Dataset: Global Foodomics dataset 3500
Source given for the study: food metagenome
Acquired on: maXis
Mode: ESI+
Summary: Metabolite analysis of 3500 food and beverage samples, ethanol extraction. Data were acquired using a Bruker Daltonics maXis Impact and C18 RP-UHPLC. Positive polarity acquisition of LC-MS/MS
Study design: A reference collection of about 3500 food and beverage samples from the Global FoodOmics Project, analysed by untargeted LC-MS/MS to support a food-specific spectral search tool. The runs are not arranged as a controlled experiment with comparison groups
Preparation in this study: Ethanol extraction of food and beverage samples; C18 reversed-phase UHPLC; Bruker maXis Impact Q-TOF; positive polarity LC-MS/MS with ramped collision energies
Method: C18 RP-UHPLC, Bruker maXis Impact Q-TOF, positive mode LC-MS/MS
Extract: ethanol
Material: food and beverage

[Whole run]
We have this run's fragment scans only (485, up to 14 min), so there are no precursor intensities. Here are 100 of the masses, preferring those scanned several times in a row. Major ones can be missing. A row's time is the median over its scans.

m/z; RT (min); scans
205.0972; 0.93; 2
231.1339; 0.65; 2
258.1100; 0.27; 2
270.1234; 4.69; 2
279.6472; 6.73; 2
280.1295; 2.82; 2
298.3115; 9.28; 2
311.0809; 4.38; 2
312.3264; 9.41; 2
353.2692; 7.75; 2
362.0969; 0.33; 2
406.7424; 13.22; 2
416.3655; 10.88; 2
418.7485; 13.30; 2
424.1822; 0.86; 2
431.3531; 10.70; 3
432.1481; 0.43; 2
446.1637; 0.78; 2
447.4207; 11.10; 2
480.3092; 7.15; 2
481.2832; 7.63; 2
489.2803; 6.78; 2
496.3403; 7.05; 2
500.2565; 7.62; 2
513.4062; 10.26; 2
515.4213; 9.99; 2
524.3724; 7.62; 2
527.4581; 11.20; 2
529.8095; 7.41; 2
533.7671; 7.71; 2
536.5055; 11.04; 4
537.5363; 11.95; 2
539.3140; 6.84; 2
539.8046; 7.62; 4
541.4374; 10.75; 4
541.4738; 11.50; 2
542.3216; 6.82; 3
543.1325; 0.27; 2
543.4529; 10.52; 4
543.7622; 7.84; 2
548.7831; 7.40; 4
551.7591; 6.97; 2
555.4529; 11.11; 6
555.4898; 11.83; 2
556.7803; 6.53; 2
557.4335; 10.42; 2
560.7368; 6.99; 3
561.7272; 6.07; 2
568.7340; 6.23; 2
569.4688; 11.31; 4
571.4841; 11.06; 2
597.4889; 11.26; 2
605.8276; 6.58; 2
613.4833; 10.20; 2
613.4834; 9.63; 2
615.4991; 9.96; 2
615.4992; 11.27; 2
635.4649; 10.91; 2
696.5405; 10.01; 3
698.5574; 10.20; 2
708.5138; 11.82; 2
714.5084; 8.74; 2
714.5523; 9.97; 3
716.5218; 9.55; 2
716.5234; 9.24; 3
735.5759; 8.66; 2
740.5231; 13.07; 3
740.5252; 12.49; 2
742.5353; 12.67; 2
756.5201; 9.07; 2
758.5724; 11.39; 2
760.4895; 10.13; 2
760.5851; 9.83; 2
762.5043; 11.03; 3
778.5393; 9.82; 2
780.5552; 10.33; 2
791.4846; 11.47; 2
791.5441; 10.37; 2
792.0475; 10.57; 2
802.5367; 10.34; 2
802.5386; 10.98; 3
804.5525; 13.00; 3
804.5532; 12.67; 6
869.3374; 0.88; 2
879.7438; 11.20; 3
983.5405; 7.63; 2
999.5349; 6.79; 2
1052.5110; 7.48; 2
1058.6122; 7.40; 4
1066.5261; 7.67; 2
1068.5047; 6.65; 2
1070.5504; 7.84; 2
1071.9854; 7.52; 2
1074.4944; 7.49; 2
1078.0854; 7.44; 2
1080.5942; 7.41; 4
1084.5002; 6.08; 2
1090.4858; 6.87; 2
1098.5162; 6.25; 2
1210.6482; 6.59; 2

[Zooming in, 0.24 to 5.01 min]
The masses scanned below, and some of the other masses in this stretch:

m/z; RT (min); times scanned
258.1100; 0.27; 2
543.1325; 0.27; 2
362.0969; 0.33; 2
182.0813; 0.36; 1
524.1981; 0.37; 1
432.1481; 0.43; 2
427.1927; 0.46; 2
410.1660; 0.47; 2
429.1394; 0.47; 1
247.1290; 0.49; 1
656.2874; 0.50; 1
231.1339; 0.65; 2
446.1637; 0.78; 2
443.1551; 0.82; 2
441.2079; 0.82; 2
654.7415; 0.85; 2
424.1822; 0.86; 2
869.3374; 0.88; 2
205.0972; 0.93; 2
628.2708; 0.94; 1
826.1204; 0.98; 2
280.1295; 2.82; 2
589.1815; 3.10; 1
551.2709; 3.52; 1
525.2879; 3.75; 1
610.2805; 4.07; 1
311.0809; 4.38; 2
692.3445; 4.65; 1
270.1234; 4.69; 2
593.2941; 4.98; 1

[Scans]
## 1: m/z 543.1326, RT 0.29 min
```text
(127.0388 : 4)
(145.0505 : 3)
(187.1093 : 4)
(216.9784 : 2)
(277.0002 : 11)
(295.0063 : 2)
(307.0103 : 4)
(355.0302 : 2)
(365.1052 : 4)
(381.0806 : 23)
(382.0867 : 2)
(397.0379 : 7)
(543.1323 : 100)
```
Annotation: Likely formula C21H28O15 ([M+Na]+, ion C21H28NaO15+). A better scan would help confirm this. Estimated probability 0.84.
Peak assignments: m/z 543.1323 C21H28NaO15+ precursor | m/z 397.0379 C14H14NaO12+ | m/z 381.0806 C15H18NaO10+ | m/z 365.1052 C12H22NaO11+ | m/z 355.0302 C14H11O11+ | m/z 295.0063 C10H8NaO9+ | m/z 187.1093 C11H16NaO+ | m/z 145.0505 C6H9O4+ | m/z 127.0388 C6H7O3+

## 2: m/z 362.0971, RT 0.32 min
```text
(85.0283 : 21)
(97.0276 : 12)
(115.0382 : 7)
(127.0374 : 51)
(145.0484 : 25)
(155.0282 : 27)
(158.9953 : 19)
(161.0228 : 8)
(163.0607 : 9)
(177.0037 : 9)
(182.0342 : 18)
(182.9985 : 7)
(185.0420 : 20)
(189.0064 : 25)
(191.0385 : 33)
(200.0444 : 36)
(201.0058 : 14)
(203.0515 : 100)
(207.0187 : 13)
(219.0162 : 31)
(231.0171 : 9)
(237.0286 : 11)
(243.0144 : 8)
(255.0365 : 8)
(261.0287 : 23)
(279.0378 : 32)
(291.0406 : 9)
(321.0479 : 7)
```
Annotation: Losses from the precursor: C6H10O5 to 200.0444, C6H12O6 to 182.0342. Small ions: 163.0607 C6H11O5+, 85.0283 C4H5O2+.

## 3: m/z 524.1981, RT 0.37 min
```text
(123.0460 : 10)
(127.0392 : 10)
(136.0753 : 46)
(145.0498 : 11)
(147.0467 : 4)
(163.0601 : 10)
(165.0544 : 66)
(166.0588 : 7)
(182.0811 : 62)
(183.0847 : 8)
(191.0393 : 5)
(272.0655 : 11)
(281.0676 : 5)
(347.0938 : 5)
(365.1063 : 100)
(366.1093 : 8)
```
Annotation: Tentative composition C21H34NO14+. This ion alone may not settle the call. Estimated probability 0.53.
Peak assignments: m/z 182.0811 C9H12NO3+ | m/z 165.0544 C9H9O3+ | m/z 163.0601 C6H11O5+ | m/z 145.0498 C6H9O4+ | m/z 136.0753 C8H10NO+ | m/z 127.0392 C6H7O3+

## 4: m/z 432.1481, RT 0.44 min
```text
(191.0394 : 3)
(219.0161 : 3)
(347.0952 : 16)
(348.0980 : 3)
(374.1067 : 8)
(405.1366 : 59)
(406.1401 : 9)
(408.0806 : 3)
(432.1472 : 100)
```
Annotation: Likely formula C16H27NO11 ([M+Na]+, ion C16H27NNaO11+). Estimated probability 0.72.
Peak assignments: m/z 432.1472 C16H27NNaO11+ precursor | m/z 405.1366 C15H26NaO11+ | m/z 374.1067 C13H21NNaO10+ | m/z 347.0952 C12H20NaO10+
Chance of each structure for C16H27NO11 [M+Na]+: Linustatin, CC(C)(C#N)OC1OC(COC2OC(CO)C(O)C(O)C2O)C(O)C(O)C1O: 0.20 | other: 0.80

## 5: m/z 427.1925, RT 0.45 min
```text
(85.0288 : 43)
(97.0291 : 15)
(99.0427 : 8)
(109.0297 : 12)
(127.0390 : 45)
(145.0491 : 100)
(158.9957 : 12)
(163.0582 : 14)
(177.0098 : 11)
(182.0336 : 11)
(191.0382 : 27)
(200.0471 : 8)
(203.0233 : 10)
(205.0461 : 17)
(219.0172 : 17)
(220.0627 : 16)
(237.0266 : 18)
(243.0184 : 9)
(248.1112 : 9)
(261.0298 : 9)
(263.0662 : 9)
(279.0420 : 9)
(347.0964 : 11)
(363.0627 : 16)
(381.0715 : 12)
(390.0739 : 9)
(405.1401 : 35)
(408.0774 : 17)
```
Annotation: Comes out with scan 4, and the two masses fit one molecule, C16H27NO11, as [M+Na]+ there and [M+NH4]+ here. So this ion is probably C16H31N2O11+.
Peak assignments: m/z 220.0627 C14H8N2O+• | m/z 205.0461 C6H9N2O6+ | m/z 145.0491 C6H9O4+ | m/z 127.0390 C6H7O3+ | m/z 97.0291 C5H5O2+ | m/z 85.0288 C4H5O2+
Chance of each structure for C16H27NO11 [M+NH4]+: Linustatin, CC(C)(C#N)OC1OC(COC2OC(CO)C(O)C(O)C2O)C(O)C(O)C1O: 0.26 | CC(C)(C#N)OC1OC(CO)C(O)C(O)C1OC1OC(CO)C(O)C(O)C1O: 0.03 | other: 0.71

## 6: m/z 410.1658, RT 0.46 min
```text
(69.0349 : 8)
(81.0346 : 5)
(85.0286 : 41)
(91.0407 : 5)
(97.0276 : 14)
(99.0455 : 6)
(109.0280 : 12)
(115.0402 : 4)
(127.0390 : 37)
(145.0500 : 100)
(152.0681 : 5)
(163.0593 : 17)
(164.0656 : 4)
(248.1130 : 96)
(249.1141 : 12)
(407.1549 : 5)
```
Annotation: Elutes with scan 4, and the two masses fit one molecule, C16H27NO11, as [M+Na]+ there and [M+H]+ here. That would make the ion C16H28NO11+.
Peak assignments: m/z 248.1130 C10H18NO6+ | m/z 145.0500 C6H9O4+ | m/z 127.0390 C6H7O3+ | m/z 109.0280 C6H5O2+ | m/z 97.0276 C5H5O2+ | m/z 85.0286 C4H5O2+
Chance of each structure for C16H27NO11 [M+H]+: Linustatin, CC(C)(C#N)OC1OC(COC2OC(CO)C(O)C(O)C2O)C(O)C(O)C1O: 0.27 | other: 0.73

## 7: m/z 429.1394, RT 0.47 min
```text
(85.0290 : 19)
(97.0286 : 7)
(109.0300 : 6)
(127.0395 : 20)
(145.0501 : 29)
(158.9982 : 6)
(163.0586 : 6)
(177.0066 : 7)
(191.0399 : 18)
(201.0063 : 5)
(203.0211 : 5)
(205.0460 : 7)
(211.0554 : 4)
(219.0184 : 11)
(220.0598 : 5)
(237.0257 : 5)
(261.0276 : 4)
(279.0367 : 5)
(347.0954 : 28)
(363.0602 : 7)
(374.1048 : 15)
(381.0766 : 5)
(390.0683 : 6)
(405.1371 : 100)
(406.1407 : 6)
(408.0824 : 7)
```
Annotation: Small ions: 145.0501 C6H9O4+, 127.0395 C6H7O3+, 97.0286 C5H5O2+, 85.0290 C4H5O2+.

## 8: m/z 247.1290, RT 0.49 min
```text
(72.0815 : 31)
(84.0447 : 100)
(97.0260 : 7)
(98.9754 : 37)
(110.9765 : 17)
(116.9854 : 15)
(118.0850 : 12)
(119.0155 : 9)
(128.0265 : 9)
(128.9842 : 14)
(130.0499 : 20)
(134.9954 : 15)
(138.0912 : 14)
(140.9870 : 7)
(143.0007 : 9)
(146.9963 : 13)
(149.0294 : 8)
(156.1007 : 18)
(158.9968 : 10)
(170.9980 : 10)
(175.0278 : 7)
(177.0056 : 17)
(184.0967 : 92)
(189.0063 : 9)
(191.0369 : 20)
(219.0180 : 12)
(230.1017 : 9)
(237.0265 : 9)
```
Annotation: Tentatively gamma-glutamylvaline, CC(C)C(NC(=O)CCC(N)C(=O)O)C(=O)O or a related isomer (C10H18N2O5, [M+H]+). Estimated probability 0.50.
Peak assignments: m/z 230.1017 C10H16NO5+ | m/z 184.0967 C9H14NO3+ | m/z 138.0912 C8H12NO+ | m/z 130.0499 C5H8NO3+ | m/z 84.0447 C4H6NO+ | m/z 72.0815 C4H10N+
Chance of each structure for C10H18N2O5 [M+H]+: gamma-glutamylvaline, CC(C)C(NC(=O)CCC(N)C(=O)O)C(=O)O: 0.40 | 2-amino-5-[[(1S)-1-carboxybutyl]amino]-5-oxopentanoic acid, CCCC(NC(=O)CCC(N)C(=O)O)C(=O)O: 0.21 | other: 0.39

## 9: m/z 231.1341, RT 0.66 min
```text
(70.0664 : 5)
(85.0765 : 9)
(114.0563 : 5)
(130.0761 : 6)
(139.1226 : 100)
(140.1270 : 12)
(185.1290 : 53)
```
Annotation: [M+H]+ of C10H18N2O4; best candidate, uncertain: CC(C)C(NN1CCCC1C(=O)O)C(=O)O. Estimated probability 0.70.
Peak assignments: m/z 185.1290 C9H17N2O2+ | m/z 139.1226 C8H15N2+ | m/z 85.0765 C4H9N2+
Chance of each structure for C10H18N2O4 [M+H]+: CC(C)C(NN1CCCC1C(=O)O)C(=O)O: 0.70 | 2-(1-carboxybutyldiazenyl)pentanoic acid, CCCC(N=NC(CCC)C(=O)O)C(=O)O: 0.06 | other: 0.24

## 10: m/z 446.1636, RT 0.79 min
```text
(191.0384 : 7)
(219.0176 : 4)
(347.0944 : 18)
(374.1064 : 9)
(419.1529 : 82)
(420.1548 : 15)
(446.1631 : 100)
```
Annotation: Likely formula C17H29NO11 ([M+Na]+, ion C17H29NNaO11+). Estimated probability 0.95.
Peak assignments: m/z 446.1631 C17H29NNaO11+ precursor | m/z 419.1529 C16H28NaO11+ | m/z 374.1064 C13H21NNaO10+ | m/z 347.0944 C12H20NaO10+
Chance of each structure for C17H29NO11 [M+Na]+: Neolinustatin, CCC(C)(C#N)OC1OC(COC2OC(CO)C(O)C(O)C2O)C(O)C(O)C1O: 0.36 | CCC(C)(C#N)OC1OC(C(O)C2OC(CO)C(O)C(O)C2O)C(O)C(O)C1O: 0.07 | other: 0.57

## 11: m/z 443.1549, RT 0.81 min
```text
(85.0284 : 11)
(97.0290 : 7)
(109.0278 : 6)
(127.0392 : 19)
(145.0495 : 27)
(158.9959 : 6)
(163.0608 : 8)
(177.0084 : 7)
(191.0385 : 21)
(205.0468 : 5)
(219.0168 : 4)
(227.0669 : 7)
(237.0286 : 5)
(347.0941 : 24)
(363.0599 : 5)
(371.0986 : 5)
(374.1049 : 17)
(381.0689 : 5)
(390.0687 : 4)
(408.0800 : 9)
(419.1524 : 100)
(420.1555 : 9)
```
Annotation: Small ions: 127.0392 C6H7O3+, 97.0290 C5H5O2+, 85.0284 C4H5O2+.

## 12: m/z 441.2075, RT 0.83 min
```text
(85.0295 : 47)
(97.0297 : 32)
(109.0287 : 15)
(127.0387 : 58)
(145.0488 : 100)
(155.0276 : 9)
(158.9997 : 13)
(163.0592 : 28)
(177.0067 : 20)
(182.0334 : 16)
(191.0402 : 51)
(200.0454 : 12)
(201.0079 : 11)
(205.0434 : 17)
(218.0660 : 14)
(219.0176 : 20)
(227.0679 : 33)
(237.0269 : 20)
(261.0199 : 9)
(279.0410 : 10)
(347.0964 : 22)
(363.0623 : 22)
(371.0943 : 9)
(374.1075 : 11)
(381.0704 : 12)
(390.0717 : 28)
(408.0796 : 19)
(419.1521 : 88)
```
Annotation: Appears at about the same time as scan 10, and together they fit one molecule, C17H29NO11, as [M+Na]+ there and [M+NH4]+ here. So this ion is probably C17H33N2O11+.

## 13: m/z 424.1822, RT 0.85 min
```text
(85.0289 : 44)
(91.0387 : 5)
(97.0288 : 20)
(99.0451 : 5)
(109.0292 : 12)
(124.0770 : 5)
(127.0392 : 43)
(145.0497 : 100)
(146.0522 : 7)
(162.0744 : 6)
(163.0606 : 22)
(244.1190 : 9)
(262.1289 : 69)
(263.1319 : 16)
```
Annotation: Appears at about the same time as scan 10, and the two masses fit one molecule, C17H29NO11, as [M+Na]+ there and [M+H]+ here. So this ion is probably C17H30NO11+.
Peak assignments: m/z 262.1289 C11H20NO6+ | m/z 244.1190 C11H18NO5+ | m/z 163.0606 C6H11O5+ | m/z 145.0497 C6H9O4+ | m/z 127.0392 C6H7O3+ | m/z 109.0292 C6H5O2+ | m/z 99.0451 C5H7O2+ | m/z 97.0288 C5H5O2+ | m/z 91.0387 C3H7O3+ | m/z 85.0289 C4H5O2+
Chance of each structure for C17H29NO11 [M+H]+: Neolinustatin, CCC(C)(C#N)OC1OC(COC2OC(CO)C(O)C(O)C2O)C(O)C(O)C1O: 0.11 | other: 0.89

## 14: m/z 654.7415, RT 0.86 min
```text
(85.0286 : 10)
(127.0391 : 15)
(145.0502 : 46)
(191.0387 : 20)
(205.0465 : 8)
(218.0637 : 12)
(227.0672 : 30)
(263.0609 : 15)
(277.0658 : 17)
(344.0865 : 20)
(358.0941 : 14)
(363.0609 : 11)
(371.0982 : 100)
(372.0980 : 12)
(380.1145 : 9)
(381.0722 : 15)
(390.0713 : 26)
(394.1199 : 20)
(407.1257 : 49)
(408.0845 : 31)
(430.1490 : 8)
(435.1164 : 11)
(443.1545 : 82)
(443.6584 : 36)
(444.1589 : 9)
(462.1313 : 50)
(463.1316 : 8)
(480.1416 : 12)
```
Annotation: Small ions: 145.0502 C6H9O4+, 127.0391 C6H7O3+, 85.0286 C4H5O2+.

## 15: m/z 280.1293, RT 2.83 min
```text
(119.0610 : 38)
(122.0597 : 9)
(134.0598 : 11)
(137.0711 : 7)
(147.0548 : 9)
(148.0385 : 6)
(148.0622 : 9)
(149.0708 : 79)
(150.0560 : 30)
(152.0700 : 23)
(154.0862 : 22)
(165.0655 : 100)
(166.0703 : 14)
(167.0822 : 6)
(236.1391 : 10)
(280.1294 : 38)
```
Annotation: Ion formula C13H18N3O4+; adduct and structure open. Estimated probability 0.93.
Peak assignments: m/z 280.1294 C13H18N3O4+ precursor | m/z 236.1391 C12H18N3O2+ | m/z 167.0822 C8H11N2O2+ | m/z 165.0655 C8H9N2O2+ | m/z 154.0862 C8H12NO2+ | m/z 152.0700 C8H10NO2+ | m/z 150.0560 C8H8NO2+ | m/z 149.0708 C8H9N2O+ | m/z 147.0548 C8H7N2O+ | m/z 137.0711 C7H9N2O+ | m/z 134.0598 C8H8NO+ | m/z 122.0597 C7H8NO+ | m/z 119.0610 C7H7N2+
Chance of each structure for C13H17N3O4 [M+H]+: Cc1ncc(CO)c(C=NN2CCCC2C(=O)O)c1O (in silico): 0.12 | other: 0.88

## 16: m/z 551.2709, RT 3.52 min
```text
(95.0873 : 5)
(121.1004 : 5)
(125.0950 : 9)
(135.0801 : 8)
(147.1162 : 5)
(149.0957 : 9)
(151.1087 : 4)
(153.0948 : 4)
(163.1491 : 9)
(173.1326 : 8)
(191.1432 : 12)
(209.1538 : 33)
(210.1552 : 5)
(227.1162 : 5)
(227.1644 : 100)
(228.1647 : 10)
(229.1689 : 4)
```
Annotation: Ion formula C25H43O13+; adduct and structure open. Estimated probability 1.00.
Peak assignments: m/z 227.1644 C13H23O3+ | m/z 209.1538 C13H21O2+ | m/z 191.1432 C13H19O+ | m/z 173.1326 C13H17+ | m/z 163.1491 C12H19+ | m/z 149.0957 C10H13O+ | m/z 147.1162 C11H15+ | m/z 135.0801 C9H11O+ | m/z 121.1004 C9H13+

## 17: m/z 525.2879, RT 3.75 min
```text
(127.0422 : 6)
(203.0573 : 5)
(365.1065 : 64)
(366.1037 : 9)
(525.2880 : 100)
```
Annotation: Ion formula C22H46NaO12+; adduct and structure open. This ion alone may not settle the call.

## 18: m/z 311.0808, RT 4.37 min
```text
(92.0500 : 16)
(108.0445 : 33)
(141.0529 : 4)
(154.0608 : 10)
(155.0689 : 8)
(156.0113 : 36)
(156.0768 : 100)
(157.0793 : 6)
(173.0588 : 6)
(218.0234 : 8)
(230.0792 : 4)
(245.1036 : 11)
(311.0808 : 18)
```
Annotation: Likely Sulfadimethoxine, COc1cc(NS(=O)(=O)c2ccc(N)cc2)nc(OC)n1 (C12H14N4O4S, [M+H]+). Estimated probability 0.79.
Peak assignments: m/z 311.0808 C12H15N4O4S+ precursor | m/z 245.1036 C12H13N4O2+ | m/z 218.0234 C6H8N3O4S+ (piece *S(=O)(=O)Nc1cc(OC)nc(OC)n1) | m/z 156.0768 C6H10N3O2+ (piece *Nc1cc(OC)nc(OC)n1) | m/z 156.0113 C6H6NO2S+ (piece *S(=O)(=O)c1ccc(N)cc1) | m/z 154.0608 C6H8N3O2+ (piece *Nc1cc(OC)nc(OC)n1) | m/z 108.0445 C6H6NO+ | m/z 92.0500 C6H6N+ (piece *c1ccc(N)cc1)
Chance of each structure for C12H14N4O4S [M+H]+: Sulfadimethoxine, COc1cc(NS(=O)(=O)c2ccc(N)cc2)nc(OC)n1: 0.79 | sulphamoprine, COc1cc(OC)nc(NS(=O)(=O)c2ccc(N)cc2)n1: 0.09 | Sulfadoxine, COc1ncnc(NS(=O)(=O)c2ccc(N)cc2)c1OC: 0.05 | other: 0.07

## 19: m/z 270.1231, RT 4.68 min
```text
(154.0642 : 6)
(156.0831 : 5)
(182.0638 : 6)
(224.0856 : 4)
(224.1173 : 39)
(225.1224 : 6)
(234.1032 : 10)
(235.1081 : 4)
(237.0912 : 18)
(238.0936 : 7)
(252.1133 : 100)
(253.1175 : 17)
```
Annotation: Losses from the precursor: H2O to 252.1133, CH2O2 to 224.1173. Formula candidates: C12H22ClNNaO2+ 0.16.

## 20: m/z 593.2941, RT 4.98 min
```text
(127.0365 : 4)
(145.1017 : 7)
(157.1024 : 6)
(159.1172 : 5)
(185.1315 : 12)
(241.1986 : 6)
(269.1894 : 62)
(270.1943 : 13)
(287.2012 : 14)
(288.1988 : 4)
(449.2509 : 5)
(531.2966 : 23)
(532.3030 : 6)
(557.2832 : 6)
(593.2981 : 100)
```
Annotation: Losses from the precursor: C12H20O10 to 269.1894. Small ions: 159.1172 C12H15+, 145.1017 C11H13+.

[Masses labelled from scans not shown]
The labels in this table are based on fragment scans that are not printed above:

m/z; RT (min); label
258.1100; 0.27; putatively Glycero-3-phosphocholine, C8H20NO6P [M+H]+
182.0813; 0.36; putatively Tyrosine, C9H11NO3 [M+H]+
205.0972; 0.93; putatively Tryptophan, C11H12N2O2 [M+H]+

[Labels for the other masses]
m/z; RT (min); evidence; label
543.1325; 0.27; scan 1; probably C21H28O15 [M+Na]+
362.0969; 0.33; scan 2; no label
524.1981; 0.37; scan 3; tentatively C21H34NO14+
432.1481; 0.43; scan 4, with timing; probably [M+Na]+ of the molecule that gives 427.1927 (C16H27NO11)
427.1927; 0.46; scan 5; probably C16H27NO11 [M+NH4]+
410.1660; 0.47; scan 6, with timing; probably [M+H]+ of the molecule that gives 427.1927 (C16H27NO11)
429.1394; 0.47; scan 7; no label
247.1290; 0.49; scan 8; tentatively gamma-glutamylvaline or an isomer, C10H18N2O5 [M+H]+
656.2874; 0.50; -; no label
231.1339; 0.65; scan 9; tentatively CC(C)C(NN1CCCC1C(=O)O)C(=O)O, C10H18N2O4 [M+H]+
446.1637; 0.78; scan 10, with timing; probably [M+Na]+ of the molecule that gives 424.1822 (C17H29NO11)
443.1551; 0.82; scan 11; no label
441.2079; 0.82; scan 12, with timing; probably [M+NH4]+ of the molecule that gives 424.1822 (C17H29NO11)
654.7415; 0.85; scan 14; no label
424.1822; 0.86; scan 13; probably C17H29NO11 [M+H]+
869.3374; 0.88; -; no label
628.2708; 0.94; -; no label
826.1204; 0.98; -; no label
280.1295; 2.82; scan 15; C13H18N3O4+
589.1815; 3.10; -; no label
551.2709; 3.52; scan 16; C25H43O13+
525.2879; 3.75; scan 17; probably C22H46NaO12+
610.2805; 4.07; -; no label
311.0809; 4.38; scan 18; likely Sulfadimethoxine, C12H14N4O4S [M+H]+, often an added standard
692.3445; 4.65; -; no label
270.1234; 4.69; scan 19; no label
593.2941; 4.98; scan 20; no label

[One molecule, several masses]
- At 0.46 min, 3 masses probably come from one molecule, C16H27NO11: 427.1927 [M+NH4]+, 410.1660 [M+H]+ and 432.1481 [M+Na]+.
- At 0.86 min, 3 masses probably come from one molecule, C17H29NO11: 424.1822 [M+H]+, 446.1637 [M+Na]+ and 441.2079 [M+NH4]+.